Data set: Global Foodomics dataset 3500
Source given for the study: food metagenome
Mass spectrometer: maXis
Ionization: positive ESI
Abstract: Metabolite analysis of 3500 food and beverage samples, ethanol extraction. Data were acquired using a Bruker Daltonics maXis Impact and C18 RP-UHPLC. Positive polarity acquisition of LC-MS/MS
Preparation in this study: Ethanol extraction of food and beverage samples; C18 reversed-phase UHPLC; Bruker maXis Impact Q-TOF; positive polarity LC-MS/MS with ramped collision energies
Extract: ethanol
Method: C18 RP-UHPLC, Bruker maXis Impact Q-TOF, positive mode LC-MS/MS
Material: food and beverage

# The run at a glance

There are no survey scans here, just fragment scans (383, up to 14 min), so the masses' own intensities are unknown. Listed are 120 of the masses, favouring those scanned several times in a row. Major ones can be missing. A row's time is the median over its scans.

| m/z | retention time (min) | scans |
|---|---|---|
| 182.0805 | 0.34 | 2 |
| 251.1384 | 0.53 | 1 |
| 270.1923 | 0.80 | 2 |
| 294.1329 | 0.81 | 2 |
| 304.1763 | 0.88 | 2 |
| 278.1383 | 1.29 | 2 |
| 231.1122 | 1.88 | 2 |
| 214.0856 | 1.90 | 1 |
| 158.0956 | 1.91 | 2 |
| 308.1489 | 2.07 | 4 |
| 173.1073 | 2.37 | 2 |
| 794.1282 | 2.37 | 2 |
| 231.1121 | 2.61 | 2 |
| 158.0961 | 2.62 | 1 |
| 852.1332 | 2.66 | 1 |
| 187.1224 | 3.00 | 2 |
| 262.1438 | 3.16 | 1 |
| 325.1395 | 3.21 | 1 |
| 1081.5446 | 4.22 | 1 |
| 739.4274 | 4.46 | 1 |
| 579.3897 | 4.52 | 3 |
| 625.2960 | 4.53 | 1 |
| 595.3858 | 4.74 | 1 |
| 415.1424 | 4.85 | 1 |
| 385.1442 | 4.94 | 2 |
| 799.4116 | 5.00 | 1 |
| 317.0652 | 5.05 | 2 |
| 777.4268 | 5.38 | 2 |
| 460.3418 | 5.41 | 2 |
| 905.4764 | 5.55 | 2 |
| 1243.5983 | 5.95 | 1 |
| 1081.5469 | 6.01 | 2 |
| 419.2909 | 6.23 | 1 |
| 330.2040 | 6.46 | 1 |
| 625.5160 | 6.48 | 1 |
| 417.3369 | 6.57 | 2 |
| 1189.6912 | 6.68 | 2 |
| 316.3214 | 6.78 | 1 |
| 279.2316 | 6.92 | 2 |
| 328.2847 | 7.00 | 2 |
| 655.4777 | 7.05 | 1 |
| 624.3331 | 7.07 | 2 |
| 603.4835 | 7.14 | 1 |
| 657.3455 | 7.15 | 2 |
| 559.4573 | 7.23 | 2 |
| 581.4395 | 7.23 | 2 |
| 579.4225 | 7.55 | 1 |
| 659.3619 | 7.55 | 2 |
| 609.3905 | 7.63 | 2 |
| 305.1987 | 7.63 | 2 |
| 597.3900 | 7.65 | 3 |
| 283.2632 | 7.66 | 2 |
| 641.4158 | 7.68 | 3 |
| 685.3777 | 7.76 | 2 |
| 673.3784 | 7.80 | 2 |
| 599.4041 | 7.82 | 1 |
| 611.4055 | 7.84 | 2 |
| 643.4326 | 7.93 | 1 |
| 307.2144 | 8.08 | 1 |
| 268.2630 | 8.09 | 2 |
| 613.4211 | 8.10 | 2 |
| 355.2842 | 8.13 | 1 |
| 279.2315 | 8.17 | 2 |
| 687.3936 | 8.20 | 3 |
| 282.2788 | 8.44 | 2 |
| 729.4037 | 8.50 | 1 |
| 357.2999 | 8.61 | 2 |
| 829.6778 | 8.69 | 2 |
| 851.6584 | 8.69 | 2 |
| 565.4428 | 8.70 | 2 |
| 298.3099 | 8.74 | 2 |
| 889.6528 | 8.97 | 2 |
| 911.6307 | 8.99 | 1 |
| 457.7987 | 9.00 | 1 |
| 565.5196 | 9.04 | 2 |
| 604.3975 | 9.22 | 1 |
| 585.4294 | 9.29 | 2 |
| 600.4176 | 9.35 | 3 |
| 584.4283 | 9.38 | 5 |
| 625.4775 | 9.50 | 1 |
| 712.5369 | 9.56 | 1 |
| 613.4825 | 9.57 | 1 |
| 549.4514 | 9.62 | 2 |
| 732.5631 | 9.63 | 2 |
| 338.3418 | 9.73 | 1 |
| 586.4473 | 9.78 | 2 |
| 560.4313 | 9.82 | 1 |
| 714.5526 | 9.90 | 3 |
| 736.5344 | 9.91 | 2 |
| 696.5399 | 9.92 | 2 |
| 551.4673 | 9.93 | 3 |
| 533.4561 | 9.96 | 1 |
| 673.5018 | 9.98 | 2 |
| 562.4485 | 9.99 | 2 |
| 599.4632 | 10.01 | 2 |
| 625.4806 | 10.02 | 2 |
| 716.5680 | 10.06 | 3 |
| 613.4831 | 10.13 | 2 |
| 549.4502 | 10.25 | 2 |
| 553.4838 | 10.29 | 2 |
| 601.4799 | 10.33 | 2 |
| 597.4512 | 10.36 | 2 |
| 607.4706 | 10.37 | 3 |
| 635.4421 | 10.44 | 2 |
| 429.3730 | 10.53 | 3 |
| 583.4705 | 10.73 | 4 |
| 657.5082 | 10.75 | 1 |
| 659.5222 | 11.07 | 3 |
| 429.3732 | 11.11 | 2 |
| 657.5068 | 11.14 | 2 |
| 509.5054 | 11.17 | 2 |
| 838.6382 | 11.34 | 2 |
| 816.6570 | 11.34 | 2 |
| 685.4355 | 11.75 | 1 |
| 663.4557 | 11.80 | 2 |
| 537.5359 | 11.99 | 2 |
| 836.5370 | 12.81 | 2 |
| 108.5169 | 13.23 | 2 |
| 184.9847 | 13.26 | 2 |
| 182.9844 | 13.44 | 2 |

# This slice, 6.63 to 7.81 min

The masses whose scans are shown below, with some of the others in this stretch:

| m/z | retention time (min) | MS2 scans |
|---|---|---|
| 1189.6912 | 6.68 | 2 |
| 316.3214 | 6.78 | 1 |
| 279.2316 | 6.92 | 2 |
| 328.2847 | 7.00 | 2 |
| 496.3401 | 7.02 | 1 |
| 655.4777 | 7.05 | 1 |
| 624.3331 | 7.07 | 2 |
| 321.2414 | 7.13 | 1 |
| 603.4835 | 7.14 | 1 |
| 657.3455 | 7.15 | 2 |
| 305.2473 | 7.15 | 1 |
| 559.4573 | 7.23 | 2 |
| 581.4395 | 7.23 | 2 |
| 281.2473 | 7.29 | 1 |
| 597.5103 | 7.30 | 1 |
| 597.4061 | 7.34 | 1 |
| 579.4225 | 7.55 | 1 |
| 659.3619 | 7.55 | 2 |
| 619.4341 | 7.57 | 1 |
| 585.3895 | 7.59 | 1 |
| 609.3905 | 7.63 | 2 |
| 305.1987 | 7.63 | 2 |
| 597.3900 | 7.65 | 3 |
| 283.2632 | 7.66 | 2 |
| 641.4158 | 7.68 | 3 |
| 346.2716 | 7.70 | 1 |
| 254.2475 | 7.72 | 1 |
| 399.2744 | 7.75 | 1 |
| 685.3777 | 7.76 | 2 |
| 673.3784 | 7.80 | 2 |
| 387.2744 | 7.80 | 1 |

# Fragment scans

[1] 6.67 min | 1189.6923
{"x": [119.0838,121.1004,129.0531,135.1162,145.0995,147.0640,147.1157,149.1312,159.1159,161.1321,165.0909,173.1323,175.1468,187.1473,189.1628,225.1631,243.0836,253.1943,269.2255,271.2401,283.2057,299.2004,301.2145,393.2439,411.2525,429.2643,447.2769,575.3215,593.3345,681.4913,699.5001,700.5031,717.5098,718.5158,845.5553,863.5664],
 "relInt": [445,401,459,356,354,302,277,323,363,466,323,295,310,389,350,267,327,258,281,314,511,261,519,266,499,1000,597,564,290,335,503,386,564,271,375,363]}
Fragments with one fitting formula: 173.1323 C13H17+, 165.0909 C10H13O2+, 161.1321 C12H17+, 159.1159 C12H15+, 149.1312 C11H17+, 147.1157 C11H15+, 135.1162 C10H15+, 121.1004 C9H13+. No confident formula. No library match.

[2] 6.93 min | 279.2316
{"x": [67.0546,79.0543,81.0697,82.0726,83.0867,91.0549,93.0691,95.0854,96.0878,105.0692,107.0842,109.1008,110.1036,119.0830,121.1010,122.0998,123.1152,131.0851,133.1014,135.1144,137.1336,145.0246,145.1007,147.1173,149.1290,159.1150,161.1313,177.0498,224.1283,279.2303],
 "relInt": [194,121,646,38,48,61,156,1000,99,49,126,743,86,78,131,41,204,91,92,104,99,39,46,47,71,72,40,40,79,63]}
Likely the lipid FA 18:3 (C18H30O2, [M+H]+).
Annotated peaks:
67.0546 C5H7+
79.0543 C6H7+
81.0697 C6H9+
93.0691 C7H9+
95.0854 C7H11+
105.0692 C8H9+
107.0842 C8H11+
109.1008 C8H13+
121.1010 C9H13+
131.0851 C10H11+
133.1014 C10H13+
145.1007 C11H13+
161.1313 C12H17+
279.2303 C18H31O2+ precursor

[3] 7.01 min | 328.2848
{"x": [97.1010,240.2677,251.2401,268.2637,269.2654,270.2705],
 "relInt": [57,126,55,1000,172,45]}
The ion is C19H38NO3+.

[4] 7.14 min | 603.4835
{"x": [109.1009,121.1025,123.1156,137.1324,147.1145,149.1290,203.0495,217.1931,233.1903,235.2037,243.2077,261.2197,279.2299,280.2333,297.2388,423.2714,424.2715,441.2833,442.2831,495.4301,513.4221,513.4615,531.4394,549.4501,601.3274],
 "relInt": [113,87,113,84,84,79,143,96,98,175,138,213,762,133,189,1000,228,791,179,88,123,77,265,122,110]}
Best ion formula, uncertain: C34H67O8+. This scan alone may not settle the call.

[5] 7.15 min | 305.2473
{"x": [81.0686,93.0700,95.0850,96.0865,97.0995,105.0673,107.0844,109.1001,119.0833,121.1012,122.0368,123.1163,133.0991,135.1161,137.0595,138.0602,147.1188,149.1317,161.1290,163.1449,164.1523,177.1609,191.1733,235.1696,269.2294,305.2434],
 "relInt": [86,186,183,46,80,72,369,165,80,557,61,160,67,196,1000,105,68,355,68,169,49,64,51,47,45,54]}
The ion is C20H33O2+.
Annotated peaks:
81.0686 C6H9+
93.0700 C7H9+
95.0850 C7H11+
107.0844 C8H11+
109.1001 C8H13+
121.1012 C9H13+
123.1163 C9H15+
135.1161 C10H15+
137.0595 C8H9O2+
149.1317 C11H17+
305.2434 C20H33O2+ precursor

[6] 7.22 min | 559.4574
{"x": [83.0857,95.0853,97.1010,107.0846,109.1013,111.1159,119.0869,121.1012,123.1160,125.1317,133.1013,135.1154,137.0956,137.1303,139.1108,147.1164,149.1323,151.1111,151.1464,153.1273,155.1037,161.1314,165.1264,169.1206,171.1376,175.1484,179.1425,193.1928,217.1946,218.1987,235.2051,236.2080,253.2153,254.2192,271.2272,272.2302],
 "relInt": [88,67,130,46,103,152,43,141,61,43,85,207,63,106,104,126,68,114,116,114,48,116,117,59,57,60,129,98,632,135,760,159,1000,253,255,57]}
Best ion formula, uncertain: C32H63O7+.
Annotated peaks:
83.0857 C6H11+
95.0853 C7H11+
97.1010 C7H13+
107.0846 C8H11+
109.1013 C8H13+
111.1159 C8H15+
121.1012 C9H13+
123.1160 C9H15+
125.1317 C9H17+
133.1013 C10H13+
135.1154 C10H15+
137.0956 C9H13O+
139.1108 C9H15O+
147.1164 C11H15+
149.1323 C11H17+
151.1111 C10H15O+
153.1273 C10H17O+
161.1314 C12H17+
165.1264 C11H17O+
169.1206 C10H17O2+
171.1376 C10H19O2+
179.1425 C12H19O+
217.1946 C16H25+
235.2051 C16H27O+
253.2153 C16H29O2+
Possible structures for C32H62O7 [M+H]+ (probability):
O=C(O)CCCCCCCCC(O)CCCCCCOC(=O)CCCCCCCCC(O)CCCCCCO, p=7%
O=C(O)CCCCCCCCC(CCCCCCO)OC(=O)CCCCCCCCC(O)CCCCCCO, p=6%
something else, p=87%

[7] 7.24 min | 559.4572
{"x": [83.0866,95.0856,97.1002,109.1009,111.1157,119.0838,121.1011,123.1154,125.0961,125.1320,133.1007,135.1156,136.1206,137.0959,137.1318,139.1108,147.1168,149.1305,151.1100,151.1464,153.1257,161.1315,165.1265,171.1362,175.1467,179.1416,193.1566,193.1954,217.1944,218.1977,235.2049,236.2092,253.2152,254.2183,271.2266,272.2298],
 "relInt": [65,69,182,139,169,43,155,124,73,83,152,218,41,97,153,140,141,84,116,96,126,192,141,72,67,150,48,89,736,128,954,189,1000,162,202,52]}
Best ion formula, uncertain: C32H63O7+.
Annotated peaks:
95.0856 C7H11+
97.1002 C7H13+
109.1009 C8H13+
111.1157 C8H15+
121.1011 C9H13+
123.1154 C9H15+
125.0961 C8H13O+
125.1320 C9H17+
133.1007 C10H13+
135.1156 C10H15+
137.0959 C9H13O+
137.1318 C10H17+
139.1108 C9H15O+
147.1168 C11H15+
161.1315 C12H17+
165.1265 C11H17O+
171.1362 C10H19O2+
175.1467 C13H19+
179.1416 C12H19O+
217.1944 C16H25+
235.2049 C16H27O+
253.2152 C16H29O2+
271.2266 C16H31O3+
Possible structures for C32H62O7 [M+H]+ (probability):
O=C(O)CCCCCCCCC(O)CCCCCCOC(=O)CCCCCCCCC(O)CCCCCCO, p=7%
O=C(O)CCCCCCCCC(CCCCCCO)OC(=O)CCCCCCCCC(O)CCCCCCO, p=6%
something else, p=87%

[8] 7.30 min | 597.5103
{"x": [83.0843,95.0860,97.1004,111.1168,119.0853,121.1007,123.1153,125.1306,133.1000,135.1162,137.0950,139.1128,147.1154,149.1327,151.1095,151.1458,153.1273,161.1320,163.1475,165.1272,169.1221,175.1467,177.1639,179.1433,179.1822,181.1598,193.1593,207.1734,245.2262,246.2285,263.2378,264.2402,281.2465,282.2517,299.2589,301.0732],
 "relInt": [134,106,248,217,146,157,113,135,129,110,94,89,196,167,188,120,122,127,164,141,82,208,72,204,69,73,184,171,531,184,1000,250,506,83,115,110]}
The ion is C36H69O6+. Likely class: Fatty Acyls.
Annotated peaks:
83.0843 C6H11+
95.0860 C7H11+
97.1004 C7H13+
111.1168 C8H15+
119.0853 C9H11+
121.1007 C9H13+
123.1153 C9H15+
133.1000 C10H13+
135.1162 C10H15+
137.0950 C9H13O+
147.1154 C11H15+
149.1327 C11H17+
153.1273 C10H17O+
161.1320 C12H17+
163.1475 C12H19+
165.1272 C11H17O+
169.1221 C10H17O2+
175.1467 C13H19+
177.1639 C13H21+
207.1734 C14H23O+
245.2262 C18H29+
281.2465 C18H33O2+

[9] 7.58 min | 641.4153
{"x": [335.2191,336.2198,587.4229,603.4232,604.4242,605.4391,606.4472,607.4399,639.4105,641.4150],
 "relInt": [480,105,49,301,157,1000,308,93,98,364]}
Best ion formula, uncertain: C33H60NaO10+. The selected precursor is its M+2 isotope peak.

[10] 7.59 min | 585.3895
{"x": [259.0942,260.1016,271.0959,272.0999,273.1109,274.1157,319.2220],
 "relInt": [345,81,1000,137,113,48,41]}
Best ion formula, uncertain: C34H53N2O6+.
Annotated peaks:
259.0942 C15H15O4+
271.0959 C16H15O4+
273.1109 C16H17O4+
319.2220 C15H31N2O5+
Possible structures for C34H52N2O6 [M+H]+ (probability):
CCCCCCCCC(=O)NCc1cc(OC)c(O)c(-c2cc(CNC(=O)CCCCCCCC)cc(OC)c2O)c1, p=22%
something else, p=78%

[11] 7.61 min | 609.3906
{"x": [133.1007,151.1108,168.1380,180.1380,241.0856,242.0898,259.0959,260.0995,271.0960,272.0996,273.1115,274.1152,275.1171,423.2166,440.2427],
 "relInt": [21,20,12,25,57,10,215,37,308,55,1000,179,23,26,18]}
Tentatively COc1cc(CNC(=O)CCCCC=CC(C)C)cc(-c2cc(CNC(=O)CCCCC=CC(C)C)cc(OC)c2O)c1O (C36H52N2O6, [M+H]+).
Annotated peaks:
241.0856 C15H13O3+
259.0959 C15H15O4+
271.0960 C16H15O4+
273.1115 C16H17O4+
Possible structures for C36H52N2O6 [M+H]+ (probability):
COc1cc(CNC(=O)CCCCC=CC(C)C)cc(-c2cc(CNC(=O)CCCCC=CC(C)C)cc(OC)c2O)c1O, p=54%
COc1c(O)ccc(CNC(=O)CCCCC=CC(C)C)c1-c1c(CNC(=O)CCCCC=CC(C)C)ccc(O)c1OC, p=6%
COc1cc(CNC(=O)CCCCC=CC(C)C)cc(-c2c(CNC(=O)CCCCC=CC(C)C)ccc(O)c2OC)c1O, p=6%
COc1cc(CNC(=O)CCCCC=CC(C)C)ccc1Oc1cc(CNC(=O)CCCCC=CC(C)C)cc(OC)c1O, p=5%
something else, p=29%

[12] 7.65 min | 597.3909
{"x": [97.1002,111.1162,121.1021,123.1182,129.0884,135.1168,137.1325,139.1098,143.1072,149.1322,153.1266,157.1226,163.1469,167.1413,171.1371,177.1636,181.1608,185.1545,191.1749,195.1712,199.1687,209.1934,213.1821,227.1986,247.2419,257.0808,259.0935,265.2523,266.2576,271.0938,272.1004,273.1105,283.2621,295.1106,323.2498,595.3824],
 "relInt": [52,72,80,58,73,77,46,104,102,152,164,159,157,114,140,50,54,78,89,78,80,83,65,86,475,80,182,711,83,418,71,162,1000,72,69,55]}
Likely formula C35H52N2O6 ([M+H]+, ion C35H53N2O6+). This scan alone may not settle the call.
Annotated peaks:
97.1002 C7H13+
111.1162 C8H15+
135.1168 C10H15+
137.1325 C10H17+
149.1322 C11H17+
153.1266 C10H17O+
163.1469 C12H19+
171.1371 C10H19O2+
177.1636 C13H21+
191.1749 C9H23N2O2+
199.1687 C12H23O2+
227.1986 C14H27O2+
247.2419 C18H31+
257.0808 C15H13O4+
265.2523 C18H33O+
273.1105 C16H17O4+
283.2621 C18H35O2+
295.1106 C22H15O+
Possible structures for C35H52N2O6 [M+H]+ (probability):
COc1cc(CNC(=O)CCCCC=CC(C)C)cc(-c2cc(CNC(=O)CCCCCC(C)C)cc(OC)c2O)c1O (in silico), p=18%
something else, p=82%

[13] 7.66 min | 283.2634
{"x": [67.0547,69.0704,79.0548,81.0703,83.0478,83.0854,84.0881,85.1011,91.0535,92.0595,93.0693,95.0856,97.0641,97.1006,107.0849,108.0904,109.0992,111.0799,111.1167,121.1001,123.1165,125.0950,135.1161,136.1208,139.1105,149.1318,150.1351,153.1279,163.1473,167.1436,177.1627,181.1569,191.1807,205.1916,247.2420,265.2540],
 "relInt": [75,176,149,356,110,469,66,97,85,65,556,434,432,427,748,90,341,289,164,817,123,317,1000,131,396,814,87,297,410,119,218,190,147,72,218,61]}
Likely formula C18H34O2 ([M+H]+, ion C18H35O2+).
Annotated peaks:
67.0547 C5H7+
69.0704 C5H9+
79.0548 C6H7+
81.0703 C6H9+
83.0478 C5H7O+
83.0854 C6H11+
85.1011 C6H13+
91.0535 C7H7+
93.0693 C7H9+
95.0856 C7H11+
97.0641 C6H9O+
97.1006 C7H13+
107.0849 C8H11+
111.0799 C7H11O+
111.1167 C8H15+
121.1001 C9H13+
123.1165 C9H15+
125.0950 C8H13O+
135.1161 C10H15+
139.1105 C9H15O+
149.1318 C11H17+
247.2420 C18H31+

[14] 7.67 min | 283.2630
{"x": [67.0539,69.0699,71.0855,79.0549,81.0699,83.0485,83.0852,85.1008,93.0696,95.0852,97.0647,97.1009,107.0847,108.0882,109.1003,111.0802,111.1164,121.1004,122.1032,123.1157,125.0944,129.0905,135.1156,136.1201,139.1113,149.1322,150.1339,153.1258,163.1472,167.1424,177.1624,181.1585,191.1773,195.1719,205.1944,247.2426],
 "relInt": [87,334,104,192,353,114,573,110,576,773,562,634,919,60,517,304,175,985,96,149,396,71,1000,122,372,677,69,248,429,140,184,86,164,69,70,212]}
The ion is C18H35O2+.
Annotated peaks:
67.0539 C5H7+
69.0699 C5H9+
71.0855 C5H11+
81.0699 C6H9+
83.0485 C5H7O+
83.0852 C6H11+
85.1008 C6H13+
93.0696 C7H9+
95.0852 C7H11+
97.0647 C6H9O+
97.1009 C7H13+
107.0847 C8H11+
109.1003 C8H13+
111.0802 C7H11O+
111.1164 C8H15+
121.1004 C9H13+
123.1157 C9H15+
129.0905 C7H13O2+
135.1156 C10H15+
139.1113 C9H15O+
149.1322 C11H17+
153.1258 C10H17O+
167.1424 C11H19O+
181.1585 C12H21O+
205.1944 C15H25+

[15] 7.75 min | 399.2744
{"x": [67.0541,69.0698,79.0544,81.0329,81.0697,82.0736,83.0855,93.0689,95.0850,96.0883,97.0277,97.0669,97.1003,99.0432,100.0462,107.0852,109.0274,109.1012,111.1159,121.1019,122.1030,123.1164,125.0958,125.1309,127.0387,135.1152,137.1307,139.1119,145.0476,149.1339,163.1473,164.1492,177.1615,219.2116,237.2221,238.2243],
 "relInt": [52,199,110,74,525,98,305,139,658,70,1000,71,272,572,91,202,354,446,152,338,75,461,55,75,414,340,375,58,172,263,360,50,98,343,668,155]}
Best ion formula, uncertain: C22H39O6+.
Annotated peaks:
67.0541 C5H7+
69.0698 C5H9+
79.0544 C6H7+
81.0329 C5H5O+
81.0697 C6H9+
83.0855 C6H11+
93.0689 C7H9+
95.0850 C7H11+
97.0277 C5H5O2+
97.1003 C7H13+
99.0432 C5H7O2+
107.0852 C8H11+
109.0274 C6H5O2+
109.1012 C8H13+
111.1159 C8H15+
123.1164 C9H15+
125.0958 C8H13O+
125.1309 C9H17+
127.0387 C6H7O3+
139.1119 C9H15O+
163.1473 C12H19+

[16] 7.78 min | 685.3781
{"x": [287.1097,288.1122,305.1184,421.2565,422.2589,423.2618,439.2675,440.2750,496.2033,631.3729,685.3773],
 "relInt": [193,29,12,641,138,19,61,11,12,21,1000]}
Best ion formula, uncertain: C33H58NaO13+.
Annotated peaks:
421.2565 C24H37O6+
439.2675 C24H39O7+
685.3773 C33H58NaO13+ precursor

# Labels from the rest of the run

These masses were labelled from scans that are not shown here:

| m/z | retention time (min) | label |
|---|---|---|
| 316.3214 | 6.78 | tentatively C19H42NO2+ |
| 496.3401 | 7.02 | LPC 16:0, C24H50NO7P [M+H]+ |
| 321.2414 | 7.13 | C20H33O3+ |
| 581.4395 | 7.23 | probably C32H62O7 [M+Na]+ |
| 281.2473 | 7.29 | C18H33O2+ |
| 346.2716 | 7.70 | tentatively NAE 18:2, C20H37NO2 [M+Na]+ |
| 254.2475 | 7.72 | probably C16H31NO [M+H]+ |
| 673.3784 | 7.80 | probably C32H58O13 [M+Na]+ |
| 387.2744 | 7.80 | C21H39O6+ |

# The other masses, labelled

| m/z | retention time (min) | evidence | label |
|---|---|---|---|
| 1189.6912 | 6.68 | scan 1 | unassigned |
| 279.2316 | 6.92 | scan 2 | likely FA 18:3, C18H30O2 [M+H]+ |
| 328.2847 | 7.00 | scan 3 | probably C19H38NO3+ |
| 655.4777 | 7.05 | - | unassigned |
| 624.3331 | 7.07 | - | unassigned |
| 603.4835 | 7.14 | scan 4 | tentatively C34H67O8+ |
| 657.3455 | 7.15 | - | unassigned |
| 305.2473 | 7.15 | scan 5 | C20H33O2+ |
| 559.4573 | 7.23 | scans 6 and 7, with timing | probably [M+H]+ of the molecule that gives 581.4395 (C32H62O7) |
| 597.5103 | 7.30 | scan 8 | C36H69O6+ |
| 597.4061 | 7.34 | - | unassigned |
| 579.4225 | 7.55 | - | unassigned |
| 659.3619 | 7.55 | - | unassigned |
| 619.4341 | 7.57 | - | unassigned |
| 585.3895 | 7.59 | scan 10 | tentatively C34H53N2O6+ |
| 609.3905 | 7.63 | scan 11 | tentatively COc1cc(CNC(=O)CCCCC=CC(C)C)cc(-c2cc(CNC(=O)CCCCC=CC(C)C)cc(OC)c2O)c1O, C36H52N2O6 [M+H]+ |
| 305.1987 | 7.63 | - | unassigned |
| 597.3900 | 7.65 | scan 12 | probably C35H52N2O6 [M+H]+ |
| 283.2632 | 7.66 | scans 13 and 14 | probably C18H34O2 [M+H]+ |
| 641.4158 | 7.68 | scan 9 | perhaps an isotope peak of C33H60NaO10+ |
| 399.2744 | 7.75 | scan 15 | tentatively C22H39O6+ |
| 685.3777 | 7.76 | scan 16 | tentatively C33H58NaO13+ |

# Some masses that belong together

- At 7.23 min, 2 masses probably come from one molecule, C32H62O7: 581.4395 [M+Na]+ and 559.4573 [M+H]+.